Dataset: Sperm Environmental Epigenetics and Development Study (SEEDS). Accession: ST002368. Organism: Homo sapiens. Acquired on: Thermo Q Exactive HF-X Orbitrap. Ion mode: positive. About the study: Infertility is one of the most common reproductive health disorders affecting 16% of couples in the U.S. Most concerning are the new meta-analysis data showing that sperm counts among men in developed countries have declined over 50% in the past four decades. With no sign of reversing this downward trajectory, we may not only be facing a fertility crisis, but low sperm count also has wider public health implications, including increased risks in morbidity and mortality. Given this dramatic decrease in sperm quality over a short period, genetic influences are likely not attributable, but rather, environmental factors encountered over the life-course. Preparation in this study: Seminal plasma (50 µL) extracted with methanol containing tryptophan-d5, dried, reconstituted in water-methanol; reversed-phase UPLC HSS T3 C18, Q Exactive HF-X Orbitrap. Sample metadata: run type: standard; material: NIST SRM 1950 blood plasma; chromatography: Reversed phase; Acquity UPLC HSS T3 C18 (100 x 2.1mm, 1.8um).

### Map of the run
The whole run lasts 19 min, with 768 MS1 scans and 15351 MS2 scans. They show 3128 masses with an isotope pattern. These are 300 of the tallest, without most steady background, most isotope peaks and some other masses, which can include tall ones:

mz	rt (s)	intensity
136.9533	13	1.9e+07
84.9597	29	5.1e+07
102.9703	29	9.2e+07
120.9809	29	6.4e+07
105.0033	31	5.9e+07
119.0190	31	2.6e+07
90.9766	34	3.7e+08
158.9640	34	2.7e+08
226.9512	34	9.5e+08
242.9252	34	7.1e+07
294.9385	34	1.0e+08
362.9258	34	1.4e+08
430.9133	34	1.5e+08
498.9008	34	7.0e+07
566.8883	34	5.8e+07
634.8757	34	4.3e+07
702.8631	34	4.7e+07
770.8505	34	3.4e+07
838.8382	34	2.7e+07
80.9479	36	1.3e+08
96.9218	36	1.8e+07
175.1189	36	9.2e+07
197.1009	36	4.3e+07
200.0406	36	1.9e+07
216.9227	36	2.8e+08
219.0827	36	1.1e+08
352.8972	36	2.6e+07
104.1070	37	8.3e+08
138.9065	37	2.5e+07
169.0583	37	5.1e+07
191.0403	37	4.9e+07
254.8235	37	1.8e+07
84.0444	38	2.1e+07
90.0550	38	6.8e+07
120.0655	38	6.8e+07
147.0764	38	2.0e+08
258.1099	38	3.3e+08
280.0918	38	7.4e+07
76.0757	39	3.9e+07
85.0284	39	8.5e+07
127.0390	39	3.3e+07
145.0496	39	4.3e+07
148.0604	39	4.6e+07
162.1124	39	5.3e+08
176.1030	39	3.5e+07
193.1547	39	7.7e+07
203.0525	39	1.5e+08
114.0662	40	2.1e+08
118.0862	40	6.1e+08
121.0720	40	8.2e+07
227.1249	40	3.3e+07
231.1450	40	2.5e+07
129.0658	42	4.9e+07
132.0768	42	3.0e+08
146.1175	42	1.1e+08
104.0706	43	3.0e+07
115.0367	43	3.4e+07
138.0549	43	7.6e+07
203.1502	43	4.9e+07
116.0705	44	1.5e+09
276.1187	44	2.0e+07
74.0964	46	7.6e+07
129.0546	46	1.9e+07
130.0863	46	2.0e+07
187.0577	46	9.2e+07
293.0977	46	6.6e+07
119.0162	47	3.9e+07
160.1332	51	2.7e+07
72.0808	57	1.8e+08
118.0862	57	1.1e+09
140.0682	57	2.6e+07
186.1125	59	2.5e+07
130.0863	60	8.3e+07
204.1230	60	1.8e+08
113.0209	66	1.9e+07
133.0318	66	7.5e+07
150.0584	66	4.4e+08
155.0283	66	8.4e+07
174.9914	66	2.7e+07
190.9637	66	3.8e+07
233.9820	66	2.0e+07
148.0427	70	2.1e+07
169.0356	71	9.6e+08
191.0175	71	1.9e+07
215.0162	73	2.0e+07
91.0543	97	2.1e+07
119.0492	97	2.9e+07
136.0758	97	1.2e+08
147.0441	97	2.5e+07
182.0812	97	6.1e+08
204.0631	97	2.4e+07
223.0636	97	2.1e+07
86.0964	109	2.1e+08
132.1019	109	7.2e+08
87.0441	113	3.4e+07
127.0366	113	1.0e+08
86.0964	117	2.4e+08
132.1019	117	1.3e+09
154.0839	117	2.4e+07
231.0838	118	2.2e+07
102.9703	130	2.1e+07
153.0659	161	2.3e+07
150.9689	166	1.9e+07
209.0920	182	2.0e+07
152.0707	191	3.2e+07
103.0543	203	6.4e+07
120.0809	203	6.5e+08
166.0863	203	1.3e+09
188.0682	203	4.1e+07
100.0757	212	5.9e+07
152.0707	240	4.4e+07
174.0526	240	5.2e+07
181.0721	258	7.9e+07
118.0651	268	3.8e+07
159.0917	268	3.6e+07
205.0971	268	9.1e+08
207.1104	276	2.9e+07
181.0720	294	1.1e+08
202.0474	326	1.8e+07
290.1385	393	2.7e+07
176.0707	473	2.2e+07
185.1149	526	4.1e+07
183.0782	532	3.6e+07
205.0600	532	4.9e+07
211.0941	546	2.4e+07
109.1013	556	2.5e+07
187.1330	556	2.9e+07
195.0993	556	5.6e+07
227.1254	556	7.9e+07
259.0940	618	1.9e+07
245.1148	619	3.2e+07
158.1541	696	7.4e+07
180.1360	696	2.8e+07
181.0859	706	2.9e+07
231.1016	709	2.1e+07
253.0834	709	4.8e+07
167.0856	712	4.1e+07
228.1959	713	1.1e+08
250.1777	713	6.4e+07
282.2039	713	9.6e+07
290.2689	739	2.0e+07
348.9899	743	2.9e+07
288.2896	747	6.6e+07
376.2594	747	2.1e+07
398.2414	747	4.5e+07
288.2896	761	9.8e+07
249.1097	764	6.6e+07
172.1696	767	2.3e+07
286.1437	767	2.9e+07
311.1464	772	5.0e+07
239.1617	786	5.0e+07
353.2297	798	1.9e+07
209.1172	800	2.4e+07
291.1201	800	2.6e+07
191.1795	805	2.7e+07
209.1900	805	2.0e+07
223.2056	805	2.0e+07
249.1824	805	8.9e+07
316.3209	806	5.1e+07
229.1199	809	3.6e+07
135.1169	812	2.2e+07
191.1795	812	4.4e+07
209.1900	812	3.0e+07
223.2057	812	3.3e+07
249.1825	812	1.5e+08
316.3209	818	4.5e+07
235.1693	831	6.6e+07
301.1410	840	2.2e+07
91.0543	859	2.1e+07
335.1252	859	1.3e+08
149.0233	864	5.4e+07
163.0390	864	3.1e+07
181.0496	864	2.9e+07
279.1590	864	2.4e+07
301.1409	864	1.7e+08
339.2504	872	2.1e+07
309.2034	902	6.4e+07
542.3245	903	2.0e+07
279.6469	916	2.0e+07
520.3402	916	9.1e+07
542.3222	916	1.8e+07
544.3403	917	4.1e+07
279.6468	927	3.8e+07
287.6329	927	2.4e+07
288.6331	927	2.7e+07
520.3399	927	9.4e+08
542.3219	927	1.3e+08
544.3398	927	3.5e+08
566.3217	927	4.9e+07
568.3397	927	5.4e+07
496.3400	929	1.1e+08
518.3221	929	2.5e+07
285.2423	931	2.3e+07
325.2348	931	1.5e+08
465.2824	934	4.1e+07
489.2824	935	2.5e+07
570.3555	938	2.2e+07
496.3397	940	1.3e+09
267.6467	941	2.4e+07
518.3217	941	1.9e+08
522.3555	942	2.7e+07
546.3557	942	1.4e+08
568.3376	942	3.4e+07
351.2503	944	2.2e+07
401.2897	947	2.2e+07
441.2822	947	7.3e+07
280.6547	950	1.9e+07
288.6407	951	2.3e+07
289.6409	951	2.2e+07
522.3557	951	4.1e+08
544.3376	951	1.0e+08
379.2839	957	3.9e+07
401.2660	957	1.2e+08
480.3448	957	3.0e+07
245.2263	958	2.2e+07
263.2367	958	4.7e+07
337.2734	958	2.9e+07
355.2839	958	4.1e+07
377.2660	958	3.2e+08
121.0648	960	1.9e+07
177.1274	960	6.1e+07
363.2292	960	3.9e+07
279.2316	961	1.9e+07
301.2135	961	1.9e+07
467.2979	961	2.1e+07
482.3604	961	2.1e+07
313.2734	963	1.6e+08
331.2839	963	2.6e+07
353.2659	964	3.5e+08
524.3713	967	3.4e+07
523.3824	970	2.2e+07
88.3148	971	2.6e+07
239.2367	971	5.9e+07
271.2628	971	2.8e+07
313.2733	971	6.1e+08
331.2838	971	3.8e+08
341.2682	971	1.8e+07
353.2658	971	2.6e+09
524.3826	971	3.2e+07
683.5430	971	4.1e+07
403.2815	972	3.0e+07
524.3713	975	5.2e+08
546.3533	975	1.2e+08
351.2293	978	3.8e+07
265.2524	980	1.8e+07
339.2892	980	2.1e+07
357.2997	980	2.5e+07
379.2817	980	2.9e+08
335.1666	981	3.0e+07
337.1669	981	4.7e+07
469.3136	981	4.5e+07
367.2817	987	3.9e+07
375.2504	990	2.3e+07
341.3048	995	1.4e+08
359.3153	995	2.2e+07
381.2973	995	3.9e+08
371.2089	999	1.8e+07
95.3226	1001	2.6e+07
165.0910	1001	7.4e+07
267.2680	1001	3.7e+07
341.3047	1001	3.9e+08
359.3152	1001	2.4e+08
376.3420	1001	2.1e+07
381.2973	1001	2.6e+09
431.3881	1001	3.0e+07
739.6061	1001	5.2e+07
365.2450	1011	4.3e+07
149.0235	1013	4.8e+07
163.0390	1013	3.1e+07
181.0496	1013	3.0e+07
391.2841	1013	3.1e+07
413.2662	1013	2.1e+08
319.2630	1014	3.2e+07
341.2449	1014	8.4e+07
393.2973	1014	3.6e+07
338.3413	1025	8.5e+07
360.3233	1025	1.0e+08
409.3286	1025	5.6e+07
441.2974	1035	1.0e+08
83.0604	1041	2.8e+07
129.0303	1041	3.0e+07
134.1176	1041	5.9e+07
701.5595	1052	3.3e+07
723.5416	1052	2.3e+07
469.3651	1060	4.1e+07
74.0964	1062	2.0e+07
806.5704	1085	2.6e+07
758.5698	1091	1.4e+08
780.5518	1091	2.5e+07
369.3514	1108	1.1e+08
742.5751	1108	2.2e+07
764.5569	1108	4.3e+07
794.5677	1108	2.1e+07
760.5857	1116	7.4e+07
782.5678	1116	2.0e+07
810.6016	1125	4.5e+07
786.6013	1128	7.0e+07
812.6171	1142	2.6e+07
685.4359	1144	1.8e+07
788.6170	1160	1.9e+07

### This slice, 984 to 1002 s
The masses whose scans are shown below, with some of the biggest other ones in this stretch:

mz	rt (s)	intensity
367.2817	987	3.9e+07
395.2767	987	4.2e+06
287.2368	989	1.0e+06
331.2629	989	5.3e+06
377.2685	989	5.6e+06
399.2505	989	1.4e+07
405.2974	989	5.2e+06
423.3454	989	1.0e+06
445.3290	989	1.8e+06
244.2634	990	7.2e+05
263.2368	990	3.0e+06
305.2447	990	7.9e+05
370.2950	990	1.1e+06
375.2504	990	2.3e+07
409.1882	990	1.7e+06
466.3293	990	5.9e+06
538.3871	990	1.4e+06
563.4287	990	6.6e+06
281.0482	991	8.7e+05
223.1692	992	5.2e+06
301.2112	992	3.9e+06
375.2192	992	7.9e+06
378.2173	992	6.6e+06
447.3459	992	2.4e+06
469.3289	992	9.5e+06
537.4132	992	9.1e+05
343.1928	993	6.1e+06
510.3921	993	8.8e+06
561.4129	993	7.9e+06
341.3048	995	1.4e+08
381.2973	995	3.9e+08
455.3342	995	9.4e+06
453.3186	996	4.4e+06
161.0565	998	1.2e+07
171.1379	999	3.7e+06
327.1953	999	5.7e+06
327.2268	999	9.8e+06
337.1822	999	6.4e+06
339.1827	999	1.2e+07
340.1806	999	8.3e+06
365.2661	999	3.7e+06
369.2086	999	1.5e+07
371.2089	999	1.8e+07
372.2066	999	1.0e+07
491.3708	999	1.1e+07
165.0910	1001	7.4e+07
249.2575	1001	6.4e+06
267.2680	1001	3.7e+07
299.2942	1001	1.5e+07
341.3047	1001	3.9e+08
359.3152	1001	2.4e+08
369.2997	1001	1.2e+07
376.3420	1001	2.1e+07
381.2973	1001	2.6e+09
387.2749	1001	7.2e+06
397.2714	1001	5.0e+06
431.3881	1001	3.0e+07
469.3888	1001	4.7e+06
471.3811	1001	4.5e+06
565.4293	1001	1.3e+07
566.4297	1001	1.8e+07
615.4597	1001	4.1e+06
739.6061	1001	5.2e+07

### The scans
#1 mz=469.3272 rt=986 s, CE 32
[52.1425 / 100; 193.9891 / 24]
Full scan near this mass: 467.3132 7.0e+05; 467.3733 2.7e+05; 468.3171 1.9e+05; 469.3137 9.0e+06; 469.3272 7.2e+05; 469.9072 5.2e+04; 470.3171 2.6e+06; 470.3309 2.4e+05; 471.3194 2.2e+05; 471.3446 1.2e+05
Best ion formula, uncertain: C28H46NaO4+. This ion alone may not settle the call. The spectrum may be mixed.

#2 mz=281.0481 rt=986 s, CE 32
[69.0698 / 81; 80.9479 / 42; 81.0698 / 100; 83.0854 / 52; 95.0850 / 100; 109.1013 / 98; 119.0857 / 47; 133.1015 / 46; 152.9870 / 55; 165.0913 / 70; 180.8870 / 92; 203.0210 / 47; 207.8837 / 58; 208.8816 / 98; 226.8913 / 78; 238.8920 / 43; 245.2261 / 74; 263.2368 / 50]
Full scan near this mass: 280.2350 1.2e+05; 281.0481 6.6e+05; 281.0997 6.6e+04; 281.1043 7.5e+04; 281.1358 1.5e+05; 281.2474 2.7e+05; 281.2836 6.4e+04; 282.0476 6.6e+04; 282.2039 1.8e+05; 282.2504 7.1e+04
Reads as inorganic or metal-containing ion. This scan alone may not settle the call. The spectrum may be mixed.

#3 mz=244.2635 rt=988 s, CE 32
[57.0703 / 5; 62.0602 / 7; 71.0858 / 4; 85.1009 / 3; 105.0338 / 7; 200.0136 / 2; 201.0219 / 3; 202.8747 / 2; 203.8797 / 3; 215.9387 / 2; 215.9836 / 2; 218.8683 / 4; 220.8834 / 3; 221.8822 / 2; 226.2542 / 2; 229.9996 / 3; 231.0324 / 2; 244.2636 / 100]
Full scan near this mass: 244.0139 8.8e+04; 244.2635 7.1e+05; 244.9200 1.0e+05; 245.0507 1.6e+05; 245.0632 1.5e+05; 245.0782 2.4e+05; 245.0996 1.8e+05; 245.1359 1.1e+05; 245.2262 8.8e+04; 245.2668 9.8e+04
Likely formula C15H33NO ([M+H]+, ion C15H34NO+).

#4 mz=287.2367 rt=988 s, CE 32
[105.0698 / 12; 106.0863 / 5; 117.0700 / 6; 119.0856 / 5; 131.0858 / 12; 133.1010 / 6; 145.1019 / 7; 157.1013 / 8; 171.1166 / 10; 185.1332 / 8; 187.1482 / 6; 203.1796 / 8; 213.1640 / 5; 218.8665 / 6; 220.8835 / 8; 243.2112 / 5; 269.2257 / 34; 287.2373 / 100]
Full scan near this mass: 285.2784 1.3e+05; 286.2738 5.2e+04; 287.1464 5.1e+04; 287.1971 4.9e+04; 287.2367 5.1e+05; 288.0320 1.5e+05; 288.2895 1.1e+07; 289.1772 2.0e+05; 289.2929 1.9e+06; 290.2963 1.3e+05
Ion formula C20H31O+; adduct and structure open.
Peak formulas, by exact mass: 105.0698 = C8H9+; 117.0700 = C9H9+; 119.0856 = C9H11+; 131.0858 = C10H11+; 133.1010 = C10H13+; 145.1019 = C11H13+; 157.1013 = C12H13+; 171.1166 = C13H15+; 185.1332 = C14H17+; 187.1482 = C14H19+; 203.1796 = C15H23+ loss of C5H8O; 213.1640 = C16H21+ loss of C4H10O; 243.2112 = C18H27+ loss of C2H4O; 269.2257 = C20H29+ loss of H2O; 287.2373 = C20H31O+ (precursor)

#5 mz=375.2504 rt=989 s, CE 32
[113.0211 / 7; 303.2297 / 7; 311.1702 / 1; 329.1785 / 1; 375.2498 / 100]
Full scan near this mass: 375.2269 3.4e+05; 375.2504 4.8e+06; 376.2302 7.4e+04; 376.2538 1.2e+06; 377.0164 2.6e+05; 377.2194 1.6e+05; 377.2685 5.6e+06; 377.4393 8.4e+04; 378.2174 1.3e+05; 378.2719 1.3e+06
Tentatively the lipid FA 18:2 ester of lactic acid (C21H36O4, [M+Na]+).
Peak formulas, by exact mass: 113.0211 = C3H6NaO3+; 303.2297 = C18H32NaO2+ loss of C3H4O2; 375.2498 = C21H36NaO4+ (precursor)

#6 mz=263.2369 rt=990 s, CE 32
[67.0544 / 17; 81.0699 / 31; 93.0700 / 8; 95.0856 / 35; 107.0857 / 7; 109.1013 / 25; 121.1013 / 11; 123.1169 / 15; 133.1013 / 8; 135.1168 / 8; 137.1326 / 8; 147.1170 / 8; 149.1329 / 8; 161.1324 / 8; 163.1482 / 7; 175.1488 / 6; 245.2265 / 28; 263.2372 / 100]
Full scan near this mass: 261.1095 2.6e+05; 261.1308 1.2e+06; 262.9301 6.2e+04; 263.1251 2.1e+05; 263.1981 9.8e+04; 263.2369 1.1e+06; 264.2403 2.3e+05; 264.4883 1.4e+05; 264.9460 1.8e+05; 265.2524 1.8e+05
Ion formula C18H31O+; adduct and structure open.
Peak formulas, by exact mass: 67.0544 = C5H7+; 81.0699 = C6H9+; 93.0700 = C7H9+; 95.0856 = C7H11+; 107.0857 = C8H11+; 109.1013 = C8H13+; 121.1013 = C9H13+; 123.1169 = C9H15+; 133.1013 = C10H13+; 135.1168 = C10H15+; 137.1326 = C10H17+; 147.1170 = C11H15+; 149.1329 = C11H17+; 161.1324 = C12H17+; 163.1482 = C12H19+; 175.1488 = C13H19+ loss of C5H12O; 245.2265 = C18H29+ loss of H2O; 263.2372 = C18H31O+ (precursor)

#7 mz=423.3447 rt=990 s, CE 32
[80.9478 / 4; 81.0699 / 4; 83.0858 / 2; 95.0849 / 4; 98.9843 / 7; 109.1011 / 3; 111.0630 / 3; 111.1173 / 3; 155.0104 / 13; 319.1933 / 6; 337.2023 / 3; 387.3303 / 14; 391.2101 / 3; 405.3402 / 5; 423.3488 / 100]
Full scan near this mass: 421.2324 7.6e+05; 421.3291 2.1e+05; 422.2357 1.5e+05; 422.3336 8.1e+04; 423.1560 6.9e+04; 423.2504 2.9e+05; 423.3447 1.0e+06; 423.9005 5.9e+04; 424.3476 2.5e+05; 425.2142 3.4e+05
Small ions: 111.1173 C8H15+, 109.1011 C8H13+, 83.0858 C6H11+, 81.0699 C6H9+. No confident formula. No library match.

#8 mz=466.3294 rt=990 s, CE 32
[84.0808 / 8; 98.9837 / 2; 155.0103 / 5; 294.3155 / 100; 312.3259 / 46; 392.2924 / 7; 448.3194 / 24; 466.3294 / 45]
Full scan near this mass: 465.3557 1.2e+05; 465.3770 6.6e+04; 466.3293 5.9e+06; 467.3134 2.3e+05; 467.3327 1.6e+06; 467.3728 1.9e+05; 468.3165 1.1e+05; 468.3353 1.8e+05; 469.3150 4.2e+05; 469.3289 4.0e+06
Likely formula C23H48NO6P ([M+H]+, ion C23H49NO6P+). Likely class: Glycerophospholipids.
Peak formulas, by exact mass: 84.0808 = C5H10N+; 155.0103 = C3H8O5P+; 294.3155 = C20H40N+; 312.3259 = C20H42NO+; 392.2924 = C20H43NO4P+ loss of C3H6O2; 448.3194 = C23H47NO5P+ loss of H2O; 466.3294 = C23H49NO6P+ (precursor)

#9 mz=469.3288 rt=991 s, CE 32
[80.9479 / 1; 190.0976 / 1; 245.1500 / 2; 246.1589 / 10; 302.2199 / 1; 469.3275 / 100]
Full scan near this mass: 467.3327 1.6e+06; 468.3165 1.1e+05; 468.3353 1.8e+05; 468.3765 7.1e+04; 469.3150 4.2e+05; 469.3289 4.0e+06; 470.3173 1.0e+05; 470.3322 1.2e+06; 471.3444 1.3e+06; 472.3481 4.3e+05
Ion formula C28H46NaO4+; adduct and structure open. This ion alone may not settle the call.

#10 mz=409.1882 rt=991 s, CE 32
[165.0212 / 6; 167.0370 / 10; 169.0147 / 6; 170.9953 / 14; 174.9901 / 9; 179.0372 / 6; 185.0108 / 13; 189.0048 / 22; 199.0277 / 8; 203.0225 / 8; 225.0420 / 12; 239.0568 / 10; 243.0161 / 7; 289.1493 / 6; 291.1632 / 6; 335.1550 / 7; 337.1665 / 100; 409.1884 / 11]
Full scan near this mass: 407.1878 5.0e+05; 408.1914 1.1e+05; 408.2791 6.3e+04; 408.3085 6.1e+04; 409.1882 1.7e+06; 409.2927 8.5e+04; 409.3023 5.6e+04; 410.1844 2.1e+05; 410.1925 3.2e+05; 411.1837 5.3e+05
Reads as metal adduct ion.

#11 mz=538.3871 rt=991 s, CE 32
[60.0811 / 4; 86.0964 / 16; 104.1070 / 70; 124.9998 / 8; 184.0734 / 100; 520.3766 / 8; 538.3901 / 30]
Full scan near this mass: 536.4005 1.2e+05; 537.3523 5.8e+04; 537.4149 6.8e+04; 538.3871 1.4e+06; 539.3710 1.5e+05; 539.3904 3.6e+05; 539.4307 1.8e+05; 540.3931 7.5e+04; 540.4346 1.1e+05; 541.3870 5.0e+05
lysophosphatidylcholine; LPC 19:0; C27H56NO7P; [M+H]+.
Peak formulas, by exact mass: 86.0964 = C5H12N+; 104.1070 = C5H14NO+; 124.9998 = C2H6O4P+; 184.0734 = C5H15NO4P+; 520.3766 = C27H55NO6P+ loss of H2O; 538.3901 = C27H57NO7P+ (precursor)

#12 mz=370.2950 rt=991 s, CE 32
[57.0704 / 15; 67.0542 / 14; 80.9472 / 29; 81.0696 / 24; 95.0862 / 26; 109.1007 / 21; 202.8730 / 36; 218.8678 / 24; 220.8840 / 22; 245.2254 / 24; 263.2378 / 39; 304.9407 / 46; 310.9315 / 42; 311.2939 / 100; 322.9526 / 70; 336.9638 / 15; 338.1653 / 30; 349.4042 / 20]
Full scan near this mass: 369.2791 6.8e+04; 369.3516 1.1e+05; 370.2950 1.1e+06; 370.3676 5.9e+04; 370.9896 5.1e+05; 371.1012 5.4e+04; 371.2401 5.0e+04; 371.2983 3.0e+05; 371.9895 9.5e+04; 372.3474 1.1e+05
Comes out with scan 5, and together they fit one molecule, C21H36O4, as [M+Na]+ there and [M+NH4]+ here. That would make the ion C21H40NO4+.

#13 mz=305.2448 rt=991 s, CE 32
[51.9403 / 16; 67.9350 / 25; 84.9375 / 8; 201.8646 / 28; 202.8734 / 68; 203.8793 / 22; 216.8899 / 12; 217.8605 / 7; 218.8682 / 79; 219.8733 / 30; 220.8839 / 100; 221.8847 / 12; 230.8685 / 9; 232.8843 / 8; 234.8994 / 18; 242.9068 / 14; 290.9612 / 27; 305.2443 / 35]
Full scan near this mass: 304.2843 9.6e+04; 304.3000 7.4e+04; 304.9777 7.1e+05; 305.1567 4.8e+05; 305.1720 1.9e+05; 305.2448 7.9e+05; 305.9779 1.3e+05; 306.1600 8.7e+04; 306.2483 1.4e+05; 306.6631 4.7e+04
Ion formula C18H34NaO2+; adduct and structure open. This ion alone may not settle the call. Some main peaks are unassigned, so the spectrum may be mixed. The spectrum may be mixed.

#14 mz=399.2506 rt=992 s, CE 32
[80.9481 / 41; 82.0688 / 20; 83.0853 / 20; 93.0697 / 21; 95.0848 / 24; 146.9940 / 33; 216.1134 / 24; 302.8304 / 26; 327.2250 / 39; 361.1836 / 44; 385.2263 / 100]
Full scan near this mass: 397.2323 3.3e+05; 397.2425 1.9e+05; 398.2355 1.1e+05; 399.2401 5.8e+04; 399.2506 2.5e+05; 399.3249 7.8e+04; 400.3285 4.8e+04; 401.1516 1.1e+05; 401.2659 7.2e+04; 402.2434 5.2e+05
Ion formula C23H36NaO4+; adduct and structure open. This ion alone may not settle the call.

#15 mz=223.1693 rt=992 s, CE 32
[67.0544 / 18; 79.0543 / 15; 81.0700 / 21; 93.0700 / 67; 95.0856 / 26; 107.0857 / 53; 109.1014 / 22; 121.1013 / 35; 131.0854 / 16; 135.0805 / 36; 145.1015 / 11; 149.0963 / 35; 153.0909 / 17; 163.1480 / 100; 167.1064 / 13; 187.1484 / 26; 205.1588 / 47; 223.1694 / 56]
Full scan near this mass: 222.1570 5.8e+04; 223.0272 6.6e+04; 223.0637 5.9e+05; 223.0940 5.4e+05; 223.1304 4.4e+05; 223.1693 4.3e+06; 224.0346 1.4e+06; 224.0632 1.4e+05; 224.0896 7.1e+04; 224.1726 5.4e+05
Ion formula C14H23O2+; adduct and structure open.
Peak formulas, by exact mass: 67.0544 = C5H7+; 79.0543 = C6H7+; 81.0700 = C6H9+; 93.0700 = C7H9+; 95.0856 = C7H11+; 107.0857 = C8H11+; 109.1014 = C8H13+; 121.1013 = C9H13+; 135.0805 = C9H11O+ loss of C5H12O; 145.1015 = C11H13+; 149.0963 = C10H13O+ loss of C4H10O; 153.0909 = C9H13O2+ loss of C5H10; 163.1480 = C12H19+ loss of C2H4O2; 167.1064 = C10H15O2+ loss of C4H8; 187.1484 = C14H19+ loss of 2 H2O; 205.1588 = C14H21O+ loss of H2O; 223.1694 = C14H23O2+ (precursor)

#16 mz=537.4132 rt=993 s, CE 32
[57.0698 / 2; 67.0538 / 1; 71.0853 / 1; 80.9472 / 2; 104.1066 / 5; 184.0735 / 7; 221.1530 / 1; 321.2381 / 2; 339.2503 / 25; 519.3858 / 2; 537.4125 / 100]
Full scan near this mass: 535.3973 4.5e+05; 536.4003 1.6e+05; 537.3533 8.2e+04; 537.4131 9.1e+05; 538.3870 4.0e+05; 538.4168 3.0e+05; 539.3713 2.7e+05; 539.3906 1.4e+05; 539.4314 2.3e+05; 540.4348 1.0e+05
Small ions: 104.1066 C5H14NO+, 71.0853 C5H11+, 67.0538 C5H7+, 57.0698 C4H9+. Often a marker: 104.1066 (choline); isomers are possible. No confident formula. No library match.

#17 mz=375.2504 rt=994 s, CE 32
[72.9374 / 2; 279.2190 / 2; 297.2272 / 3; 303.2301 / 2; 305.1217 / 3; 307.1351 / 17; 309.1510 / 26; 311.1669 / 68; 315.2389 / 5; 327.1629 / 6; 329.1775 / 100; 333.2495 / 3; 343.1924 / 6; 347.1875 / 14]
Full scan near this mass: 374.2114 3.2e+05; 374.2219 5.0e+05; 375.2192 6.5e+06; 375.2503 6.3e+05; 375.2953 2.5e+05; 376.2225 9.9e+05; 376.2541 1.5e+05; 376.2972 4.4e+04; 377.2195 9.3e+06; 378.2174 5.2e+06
Best ion formula, uncertain: C21H36NaO4+. This ion alone may not settle the call. Some main peaks are unassigned, so the spectrum may be mixed. The spectrum may be mixed.

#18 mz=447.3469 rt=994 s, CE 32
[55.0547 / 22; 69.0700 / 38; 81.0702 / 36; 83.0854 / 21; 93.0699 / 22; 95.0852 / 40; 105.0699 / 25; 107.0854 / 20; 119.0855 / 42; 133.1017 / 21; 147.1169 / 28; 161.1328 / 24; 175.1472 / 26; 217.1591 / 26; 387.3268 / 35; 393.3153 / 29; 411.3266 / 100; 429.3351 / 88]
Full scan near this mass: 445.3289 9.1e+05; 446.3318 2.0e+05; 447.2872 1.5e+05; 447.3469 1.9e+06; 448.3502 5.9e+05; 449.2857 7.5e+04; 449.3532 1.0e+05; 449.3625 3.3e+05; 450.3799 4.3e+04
Ion formula C28H47O4+; adduct and structure open.
Peak formulas, by exact mass: 55.0547 = C4H7+; 69.0700 = C5H9+; 81.0702 = C6H9+; 83.0854 = C6H11+; 93.0699 = C7H9+; 95.0852 = C7H11+; 105.0699 = C8H9+; 107.0854 = C8H11+; 119.0855 = C9H11+; 133.1017 = C10H13+; 147.1169 = C11H15+; 161.1328 = C12H17+; 217.1591 = C15H21O+; 387.3268 = C26H43O2+ loss of C2H4O2; 393.3153 = C28H41O+ loss of 3 H2O; 411.3266 = C28H43O2+ loss of 2 H2O; 429.3351 = C28H45O3+ loss of H2O

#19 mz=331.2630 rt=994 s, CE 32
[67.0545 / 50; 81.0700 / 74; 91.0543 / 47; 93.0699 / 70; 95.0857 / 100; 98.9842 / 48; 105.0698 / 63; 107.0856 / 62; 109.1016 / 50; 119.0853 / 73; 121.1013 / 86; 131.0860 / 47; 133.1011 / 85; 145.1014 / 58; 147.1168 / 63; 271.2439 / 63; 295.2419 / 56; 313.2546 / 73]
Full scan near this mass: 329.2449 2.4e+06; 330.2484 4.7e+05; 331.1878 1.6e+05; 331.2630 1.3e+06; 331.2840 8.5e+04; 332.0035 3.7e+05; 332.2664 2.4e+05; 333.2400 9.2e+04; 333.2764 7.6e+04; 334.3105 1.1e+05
Precursor loses 2 H2O to 295.2419. Ranked ion formulas (unconfirmed): C22H35O2+, score 0.92. If right, neutral C22H34O2, [M+H]+. If C22H35O2+: fragments: 295.2419 C22H31+, 147.1168 C11H15+, 145.1014 C11H13+, 133.1011 C10H13+, 131.0860 C10H11+, 121.1013 C9H13+, 119.0853 C9H11+, 109.1016 C8H13+, 107.0856 C8H11+, 105.0698 C8H9+, 95.0857 C7H11+, 93.0699 C7H9+, 91.0543 C7H7+, 81.0700 C6H9+, 67.0545 C5H7+. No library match.

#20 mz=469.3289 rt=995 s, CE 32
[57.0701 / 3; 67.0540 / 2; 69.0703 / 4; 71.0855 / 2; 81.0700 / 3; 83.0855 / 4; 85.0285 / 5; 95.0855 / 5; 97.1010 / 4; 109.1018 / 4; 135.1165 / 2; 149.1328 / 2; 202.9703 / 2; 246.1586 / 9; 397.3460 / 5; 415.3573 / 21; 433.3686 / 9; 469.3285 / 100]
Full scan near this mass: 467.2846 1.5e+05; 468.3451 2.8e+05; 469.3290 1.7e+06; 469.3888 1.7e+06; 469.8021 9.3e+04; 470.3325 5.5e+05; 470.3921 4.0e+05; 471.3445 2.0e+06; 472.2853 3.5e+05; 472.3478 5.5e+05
Ion formula C28H46NaO4+; adduct and structure open. This ion alone may not settle the call. The spectrum may be mixed.
Peak formulas, by exact mass: 57.0701 = C4H9+; 67.0540 = C5H7+; 69.0703 = C5H9+; 71.0855 = C5H11+; 81.0700 = C6H9+; 83.0855 = C6H11+; 85.0285 = C4H5O2+; 95.0855 = C7H11+; 97.1010 = C7H13+; 109.1018 = C8H13+; 135.1165 = C10H15+; 149.1328 = C11H17+; 469.3285 = C28H46NaO4+ (precursor)

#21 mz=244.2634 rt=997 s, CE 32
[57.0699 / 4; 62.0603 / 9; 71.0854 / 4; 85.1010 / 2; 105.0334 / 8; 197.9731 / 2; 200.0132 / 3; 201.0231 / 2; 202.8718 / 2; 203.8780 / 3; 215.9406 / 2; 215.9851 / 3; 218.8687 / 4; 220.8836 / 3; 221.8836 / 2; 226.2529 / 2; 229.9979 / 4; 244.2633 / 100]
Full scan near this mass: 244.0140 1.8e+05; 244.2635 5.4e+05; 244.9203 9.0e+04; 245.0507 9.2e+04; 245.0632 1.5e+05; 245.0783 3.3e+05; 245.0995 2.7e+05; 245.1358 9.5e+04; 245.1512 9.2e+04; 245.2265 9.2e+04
Likely formula C15H33NO ([M+H]+, ion C15H34NO+).

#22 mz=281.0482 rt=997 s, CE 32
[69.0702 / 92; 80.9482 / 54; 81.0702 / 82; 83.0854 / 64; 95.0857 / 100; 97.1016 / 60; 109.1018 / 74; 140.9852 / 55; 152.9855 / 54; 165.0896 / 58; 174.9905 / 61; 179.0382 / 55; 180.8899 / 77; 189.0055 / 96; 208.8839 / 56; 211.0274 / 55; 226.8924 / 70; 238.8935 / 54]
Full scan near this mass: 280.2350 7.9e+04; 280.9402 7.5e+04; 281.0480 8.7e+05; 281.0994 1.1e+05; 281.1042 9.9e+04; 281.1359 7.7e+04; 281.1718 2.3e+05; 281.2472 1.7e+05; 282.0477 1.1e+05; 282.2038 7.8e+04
Reads as inorganic or metal-containing ion. This scan alone may not settle the call.

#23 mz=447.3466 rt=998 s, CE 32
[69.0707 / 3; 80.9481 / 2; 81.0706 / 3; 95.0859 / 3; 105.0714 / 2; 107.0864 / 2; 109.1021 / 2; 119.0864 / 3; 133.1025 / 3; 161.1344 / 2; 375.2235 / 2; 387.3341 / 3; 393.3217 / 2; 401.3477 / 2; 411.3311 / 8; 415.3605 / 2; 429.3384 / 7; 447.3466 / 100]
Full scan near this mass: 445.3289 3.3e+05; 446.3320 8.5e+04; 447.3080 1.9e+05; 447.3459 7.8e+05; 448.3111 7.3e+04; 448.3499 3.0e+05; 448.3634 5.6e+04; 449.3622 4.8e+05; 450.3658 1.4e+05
Ion formula C28H47O4+; adduct and structure open. This scan alone may not settle the call.

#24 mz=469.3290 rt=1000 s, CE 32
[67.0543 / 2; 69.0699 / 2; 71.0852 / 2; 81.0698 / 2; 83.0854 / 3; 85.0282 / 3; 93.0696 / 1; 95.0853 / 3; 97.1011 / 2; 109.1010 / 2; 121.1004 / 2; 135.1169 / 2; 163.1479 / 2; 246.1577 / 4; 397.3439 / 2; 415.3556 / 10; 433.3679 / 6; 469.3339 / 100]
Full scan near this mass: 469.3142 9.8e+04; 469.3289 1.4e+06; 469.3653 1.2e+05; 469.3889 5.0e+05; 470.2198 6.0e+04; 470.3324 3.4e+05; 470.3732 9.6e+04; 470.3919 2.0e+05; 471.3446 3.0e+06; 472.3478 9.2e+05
Small ions: 163.1479 C12H19+, 135.1169 C10H15+, 109.1010 C8H13+, 97.1011 C7H13+, 95.0853 C7H11+, 93.0696 C7H9+, 85.0282 C4H5O2+, 83.0854 C6H11+, 81.0698 C6H9+, 71.0852 C5H11+, 69.0699 C5H9+, 67.0543 C5H7+. No confident formula. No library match.

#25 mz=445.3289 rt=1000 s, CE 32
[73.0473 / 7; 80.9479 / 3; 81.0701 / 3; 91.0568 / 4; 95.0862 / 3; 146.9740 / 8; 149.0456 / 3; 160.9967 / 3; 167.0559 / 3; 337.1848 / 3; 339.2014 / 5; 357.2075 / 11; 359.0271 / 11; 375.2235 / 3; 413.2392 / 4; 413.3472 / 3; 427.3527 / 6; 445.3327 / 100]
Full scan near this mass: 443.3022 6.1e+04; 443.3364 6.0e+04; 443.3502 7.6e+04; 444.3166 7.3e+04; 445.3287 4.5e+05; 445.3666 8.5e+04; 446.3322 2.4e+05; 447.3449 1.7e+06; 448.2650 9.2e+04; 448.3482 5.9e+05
Small ions: 149.0456 C6H5N4O+, 81.0701 C6H9+. No confident formula. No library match.

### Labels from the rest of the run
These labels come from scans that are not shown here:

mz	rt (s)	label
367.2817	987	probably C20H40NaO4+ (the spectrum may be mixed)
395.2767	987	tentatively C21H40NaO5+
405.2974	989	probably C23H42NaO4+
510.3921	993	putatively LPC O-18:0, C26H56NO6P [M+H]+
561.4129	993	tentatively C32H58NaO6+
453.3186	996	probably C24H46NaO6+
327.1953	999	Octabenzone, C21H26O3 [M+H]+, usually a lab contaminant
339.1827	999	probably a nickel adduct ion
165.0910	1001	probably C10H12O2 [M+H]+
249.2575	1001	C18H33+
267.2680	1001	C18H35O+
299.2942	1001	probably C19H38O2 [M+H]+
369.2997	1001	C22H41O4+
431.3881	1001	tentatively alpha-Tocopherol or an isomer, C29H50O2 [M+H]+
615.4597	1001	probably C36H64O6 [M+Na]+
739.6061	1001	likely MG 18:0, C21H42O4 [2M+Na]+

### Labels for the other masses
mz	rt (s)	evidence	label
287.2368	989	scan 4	C20H31O+
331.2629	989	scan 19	unlabelled
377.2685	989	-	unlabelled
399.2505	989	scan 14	probably C23H36NaO4+
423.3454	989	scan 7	unlabelled
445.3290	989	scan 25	unlabelled
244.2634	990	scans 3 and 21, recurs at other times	probably C15H33NO [M+H]+ (perhaps background, or a peak's tail)
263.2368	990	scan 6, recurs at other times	C18H31O+ (perhaps background, or a peak's tail)
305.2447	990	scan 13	probably C18H34NaO2+ (the spectrum may be mixed)
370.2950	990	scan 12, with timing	probably [M+NH4]+ of the molecule that gives 375.2504 (tentatively FA 18:2 ester of lactic acid)
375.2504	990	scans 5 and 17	tentatively FA 18:2 ester of lactic acid, C21H36O4 [M+Na]+
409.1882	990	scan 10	probably a metal adduct ion
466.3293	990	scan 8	probably C23H48NO6P [M+H]+
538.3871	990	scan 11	LPC 19:0, C27H56NO7P [M+H]+
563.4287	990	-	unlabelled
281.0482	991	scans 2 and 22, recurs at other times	probably an inorganic or metal-containing ion (perhaps background, or a peak's tail)
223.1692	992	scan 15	C14H23O2+
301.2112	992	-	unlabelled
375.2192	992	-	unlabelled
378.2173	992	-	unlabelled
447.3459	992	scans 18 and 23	C28H47O4+
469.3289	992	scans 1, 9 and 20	tentatively C28H46NaO4+ (the spectrum may be mixed)
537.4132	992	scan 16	unlabelled
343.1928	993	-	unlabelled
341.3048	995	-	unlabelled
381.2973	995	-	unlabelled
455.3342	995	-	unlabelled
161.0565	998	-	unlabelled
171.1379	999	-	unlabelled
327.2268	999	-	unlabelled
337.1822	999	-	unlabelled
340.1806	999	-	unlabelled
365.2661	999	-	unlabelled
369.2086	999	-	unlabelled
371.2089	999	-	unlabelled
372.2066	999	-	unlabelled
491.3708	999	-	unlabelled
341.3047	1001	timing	probably [M+H-H2O]+ of the molecule that gives 739.6061 (likely MG 18:0)
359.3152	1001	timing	probably [M+H]+ of the molecule that gives 739.6061 (likely MG 18:0)
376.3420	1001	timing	probably [M+NH4]+ of the molecule that gives 739.6061 (likely MG 18:0)
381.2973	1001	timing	probably [M+Na]+ of the molecule that gives 739.6061 (likely MG 18:0)
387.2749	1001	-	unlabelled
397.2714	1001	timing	probably [M+K]+ of the molecule that gives 739.6061 (likely MG 18:0)
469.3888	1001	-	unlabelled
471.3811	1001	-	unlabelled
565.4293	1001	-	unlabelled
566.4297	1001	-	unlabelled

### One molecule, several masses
- At 990 s, 2 masses probably come from one molecule, tentatively FA 18:2 ester of lactic acid (C21H36O4): 375.2504 [M+Na]+ and 370.2950 [M+NH4]+.
- At 1001 s, 6 masses probably come from one molecule, likely MG 18:0 (C21H42O4): 739.6061 [2M+Na]+, 359.3152 [M+H]+, 381.2973 [M+Na]+, 376.3420 [M+NH4]+, 397.2714 [M+K]+ and 341.3047 [M+H-H2O]+.